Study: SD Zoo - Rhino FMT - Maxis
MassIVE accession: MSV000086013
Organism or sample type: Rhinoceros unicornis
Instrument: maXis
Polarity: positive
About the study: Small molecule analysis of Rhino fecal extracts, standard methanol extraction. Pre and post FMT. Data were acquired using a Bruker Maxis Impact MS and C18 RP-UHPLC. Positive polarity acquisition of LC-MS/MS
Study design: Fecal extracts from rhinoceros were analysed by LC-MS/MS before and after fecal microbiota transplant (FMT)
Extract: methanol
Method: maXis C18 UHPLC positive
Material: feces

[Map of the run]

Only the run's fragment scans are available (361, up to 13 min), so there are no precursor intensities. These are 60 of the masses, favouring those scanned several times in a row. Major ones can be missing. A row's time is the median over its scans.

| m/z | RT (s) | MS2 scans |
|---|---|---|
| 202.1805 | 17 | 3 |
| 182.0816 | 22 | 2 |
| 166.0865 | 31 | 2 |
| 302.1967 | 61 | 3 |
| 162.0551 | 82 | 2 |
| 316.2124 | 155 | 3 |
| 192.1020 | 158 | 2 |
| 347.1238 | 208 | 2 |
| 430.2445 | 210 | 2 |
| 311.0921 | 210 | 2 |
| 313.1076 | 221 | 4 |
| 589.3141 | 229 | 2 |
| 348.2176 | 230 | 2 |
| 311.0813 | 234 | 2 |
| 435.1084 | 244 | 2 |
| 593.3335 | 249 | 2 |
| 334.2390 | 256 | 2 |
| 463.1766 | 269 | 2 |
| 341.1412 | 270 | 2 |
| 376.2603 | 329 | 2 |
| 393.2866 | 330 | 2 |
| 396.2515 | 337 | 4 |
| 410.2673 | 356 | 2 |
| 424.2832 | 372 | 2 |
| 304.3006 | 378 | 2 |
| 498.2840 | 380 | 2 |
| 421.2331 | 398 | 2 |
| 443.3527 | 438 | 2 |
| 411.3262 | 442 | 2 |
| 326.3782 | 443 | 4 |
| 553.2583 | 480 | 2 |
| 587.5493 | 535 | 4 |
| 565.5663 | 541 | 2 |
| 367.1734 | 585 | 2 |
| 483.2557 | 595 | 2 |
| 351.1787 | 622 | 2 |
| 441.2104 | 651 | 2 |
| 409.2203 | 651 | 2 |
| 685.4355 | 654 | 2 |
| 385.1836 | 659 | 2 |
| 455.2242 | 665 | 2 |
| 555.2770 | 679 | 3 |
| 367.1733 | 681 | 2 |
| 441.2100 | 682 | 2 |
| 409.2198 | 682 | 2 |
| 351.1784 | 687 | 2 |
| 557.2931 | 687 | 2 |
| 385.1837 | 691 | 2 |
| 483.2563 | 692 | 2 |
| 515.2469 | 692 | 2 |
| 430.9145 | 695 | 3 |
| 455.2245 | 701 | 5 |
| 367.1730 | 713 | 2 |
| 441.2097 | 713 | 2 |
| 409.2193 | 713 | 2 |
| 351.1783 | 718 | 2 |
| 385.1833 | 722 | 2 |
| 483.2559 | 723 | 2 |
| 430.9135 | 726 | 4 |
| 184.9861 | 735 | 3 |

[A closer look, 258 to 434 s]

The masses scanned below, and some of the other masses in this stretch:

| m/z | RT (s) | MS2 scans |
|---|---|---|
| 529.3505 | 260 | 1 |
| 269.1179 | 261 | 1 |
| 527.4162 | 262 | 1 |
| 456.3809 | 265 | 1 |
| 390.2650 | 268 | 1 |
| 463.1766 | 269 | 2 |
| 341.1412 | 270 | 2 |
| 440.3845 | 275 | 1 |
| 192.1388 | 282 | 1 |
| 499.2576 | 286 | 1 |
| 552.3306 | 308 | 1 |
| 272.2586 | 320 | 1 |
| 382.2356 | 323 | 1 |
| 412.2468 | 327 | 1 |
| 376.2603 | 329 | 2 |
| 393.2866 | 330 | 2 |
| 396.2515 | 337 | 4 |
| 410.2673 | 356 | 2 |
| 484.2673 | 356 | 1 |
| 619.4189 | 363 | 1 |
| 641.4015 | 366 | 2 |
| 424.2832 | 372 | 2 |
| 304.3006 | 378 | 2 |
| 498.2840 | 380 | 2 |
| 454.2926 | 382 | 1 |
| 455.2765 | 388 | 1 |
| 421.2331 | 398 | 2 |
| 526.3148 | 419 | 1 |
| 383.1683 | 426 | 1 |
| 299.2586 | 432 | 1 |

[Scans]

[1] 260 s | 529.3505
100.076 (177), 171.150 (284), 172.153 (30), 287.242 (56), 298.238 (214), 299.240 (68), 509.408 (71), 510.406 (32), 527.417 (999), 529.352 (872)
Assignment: Fragments with one fitting formula: 171.150 C9H19N2O+, 100.076 C5H10NO+. No formula scored well. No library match.

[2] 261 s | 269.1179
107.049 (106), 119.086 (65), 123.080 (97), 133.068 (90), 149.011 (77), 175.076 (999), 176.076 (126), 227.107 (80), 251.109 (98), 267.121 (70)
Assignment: The ion is C17H17O3+. A better scan would help confirm this. Confidence 0.98.
Annotated peaks: 107.049 C7H7O+; 119.086 C9H11+; 123.080 C8H11O+; 175.076 C11H11O2+ (C6H6O lost); 227.107 C15H15O2+ (C2H2O lost)

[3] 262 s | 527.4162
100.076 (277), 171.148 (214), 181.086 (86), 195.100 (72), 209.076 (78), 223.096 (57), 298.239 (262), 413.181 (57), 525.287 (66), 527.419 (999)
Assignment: Ion C28H55N4O5+, likely [M+H]+ of C28H54N4O5; structure open. A better scan would help confirm this. Confidence 0.89.
Annotated peaks: 100.076 C5H10NO+; 181.086 C10H13O3+; 223.096 C12H15O4+; 298.239 C17H32NO3+; 527.419 C28H55N4O5+ precursor

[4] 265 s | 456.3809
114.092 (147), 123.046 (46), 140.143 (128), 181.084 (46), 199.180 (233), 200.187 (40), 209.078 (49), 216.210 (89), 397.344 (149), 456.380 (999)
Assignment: Fragments with one fitting formula: 140.143 C9H18N+, 114.092 C6H12NO+. Candidate ion formulas, none certain: C25H50N3O4+ 0.20. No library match.

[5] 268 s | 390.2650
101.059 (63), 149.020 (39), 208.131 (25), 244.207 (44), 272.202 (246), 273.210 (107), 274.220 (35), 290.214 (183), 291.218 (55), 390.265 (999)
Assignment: Ion C23H36NO4+, likely [M+H]+ of C23H35NO4; structure open. Confidence 0.79.
Annotated peaks: 101.059 C5H9O2+; 244.207 C17H26N+; 272.202 C18H26NO+; 273.210 C18H27NO+•; 390.265 C23H36NO4+ precursor

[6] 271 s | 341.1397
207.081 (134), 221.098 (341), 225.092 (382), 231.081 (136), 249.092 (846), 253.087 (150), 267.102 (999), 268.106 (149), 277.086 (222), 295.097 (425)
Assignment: Ion C20H21O5+, likely [M+H]+ of C20H20O5; structure open. Confidence 0.83.
Annotated peaks: 207.081 C15H11O+; 225.092 C15H13O2+; 231.081 C17H11O+; 249.092 C17H13O2+ (C3H8O3 lost); 253.087 C16H13O3+ (C4H8O2 lost); 267.102 C17H15O3+ (C3H6O2 lost); 277.086 C18H13O3+; 295.097 C18H15O4+ (C2H6O lost)

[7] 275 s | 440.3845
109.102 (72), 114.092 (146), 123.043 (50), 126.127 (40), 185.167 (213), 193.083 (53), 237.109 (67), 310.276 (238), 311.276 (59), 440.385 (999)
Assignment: Ion formula probably C25H50N3O3+. Confidence 0.54.
Annotated peaks: 109.102 C8H13+; 114.092 C6H12NO+; 126.127 C8H16N+; 310.276 C19H36NO2+; 311.276 C23H35+; 440.385 C25H50N3O3+ precursor

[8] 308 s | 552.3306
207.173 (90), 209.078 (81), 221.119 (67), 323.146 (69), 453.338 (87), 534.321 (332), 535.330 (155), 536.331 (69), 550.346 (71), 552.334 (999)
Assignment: Ion formula probably C31H47NNaO6+. Confidence 0.57.
Annotated peaks: 207.173 C12H24NaO+; 221.119 C13H17O3+; 323.146 C15H24NaO6+; 453.338 C30H45O3+ (CH2NNaO3 lost); 534.321 C31H45NNaO5+ (H2O lost); 535.330 C31H46NNaO5+•; 552.334 C31H47NNaO6+ precursor

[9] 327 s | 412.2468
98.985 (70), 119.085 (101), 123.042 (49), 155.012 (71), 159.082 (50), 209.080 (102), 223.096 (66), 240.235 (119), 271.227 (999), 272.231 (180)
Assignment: Lipid: LPE 13:0 (C18H38NO7P, [M+H]+).
Annotated peaks: 98.985 H4O4P+; 119.085 C9H11+; 223.096 C12H15O4+; 271.227 C16H31O3+

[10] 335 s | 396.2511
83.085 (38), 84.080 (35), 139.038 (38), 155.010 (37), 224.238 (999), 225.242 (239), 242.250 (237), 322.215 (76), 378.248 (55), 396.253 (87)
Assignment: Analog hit: LPE O-16:1 | [M+H]+ | delta -42.0470 | -C3H6. Likely C18H38NO6P, observed as [M+H]+. The formula is firmer than the structure.
Annotated peaks: 83.085 C6H11+; 155.010 C3H8O5P+; 224.238 C15H30N+; 242.250 C15H32NO+; 322.215 C15H33NO4P+ (C3H6O2 lost); 396.253 C18H39NO6P+ precursor

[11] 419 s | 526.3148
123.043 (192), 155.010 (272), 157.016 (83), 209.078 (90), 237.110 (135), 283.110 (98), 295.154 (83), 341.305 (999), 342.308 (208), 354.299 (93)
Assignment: The ion is C24H49NO9P+. Confidence 0.99.
Annotated peaks: 155.010 C3H8O5P+; 283.110 C14H20O4P+; 341.305 C21H41O3+

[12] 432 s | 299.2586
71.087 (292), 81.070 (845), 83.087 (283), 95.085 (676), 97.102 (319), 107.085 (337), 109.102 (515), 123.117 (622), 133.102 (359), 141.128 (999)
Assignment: The ion is C18H35O3+. Confidence 1.00. Class: Fatty Acyls.
Annotated peaks: 81.070 C6H9+; 83.087 C6H11+; 95.085 C7H11+; 97.102 C7H13+; 107.085 C8H11+; 109.102 C8H13+; 123.117 C9H15+; 133.102 C10H13+; 141.128 C9H17O+

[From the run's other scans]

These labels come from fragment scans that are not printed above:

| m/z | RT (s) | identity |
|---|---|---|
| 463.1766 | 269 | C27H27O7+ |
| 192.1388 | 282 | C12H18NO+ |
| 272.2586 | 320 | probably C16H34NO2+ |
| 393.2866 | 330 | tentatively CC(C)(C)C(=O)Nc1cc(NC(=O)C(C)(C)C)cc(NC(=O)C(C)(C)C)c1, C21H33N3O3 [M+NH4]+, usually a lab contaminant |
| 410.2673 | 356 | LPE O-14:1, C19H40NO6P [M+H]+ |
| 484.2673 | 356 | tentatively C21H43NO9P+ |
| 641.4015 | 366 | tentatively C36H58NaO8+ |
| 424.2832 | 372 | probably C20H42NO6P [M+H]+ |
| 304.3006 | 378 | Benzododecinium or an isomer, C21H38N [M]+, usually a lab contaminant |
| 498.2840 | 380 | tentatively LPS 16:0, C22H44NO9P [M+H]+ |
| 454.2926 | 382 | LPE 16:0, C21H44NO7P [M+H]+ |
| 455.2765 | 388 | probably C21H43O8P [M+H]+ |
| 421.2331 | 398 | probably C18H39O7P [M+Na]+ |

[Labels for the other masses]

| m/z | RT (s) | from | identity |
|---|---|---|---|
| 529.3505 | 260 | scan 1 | unknown |
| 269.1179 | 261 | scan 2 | probably C17H17O3+ |
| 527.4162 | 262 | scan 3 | probably C28H54N4O5 [M+H]+ |
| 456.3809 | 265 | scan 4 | unknown |
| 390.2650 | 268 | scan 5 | probably C23H35NO4 [M+H]+ |
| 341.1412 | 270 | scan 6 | probably C20H20O5 [M+H]+ |
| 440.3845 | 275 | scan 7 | tentatively C25H50N3O3+ |
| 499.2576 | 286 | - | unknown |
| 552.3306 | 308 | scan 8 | tentatively C31H47NNaO6+ |
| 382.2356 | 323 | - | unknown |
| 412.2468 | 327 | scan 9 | LPE 13:0, C18H38NO7P [M+H]+ |
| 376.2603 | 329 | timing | probably [M+H]+ of the molecule that gives 393.2866 (C21H33N3O3), usually a lab contaminant |
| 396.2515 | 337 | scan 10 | probably C18H38NO6P [M+H]+ |
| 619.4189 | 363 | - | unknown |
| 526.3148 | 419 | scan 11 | C24H49NO9P+ |
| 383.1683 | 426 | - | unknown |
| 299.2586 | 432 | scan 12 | C18H35O3+ |

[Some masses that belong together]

- At 330 s, 2 masses probably come from one molecule, tentatively CC(C)(C)C(=O)Nc1cc(NC(=O)C(C)(C)C)cc(NC(=O)C(C)(C)C)c1 (C21H33N3O3), usually a lab contaminant: 393.2866 [M+NH4]+ and 376.2603 [M+H]+.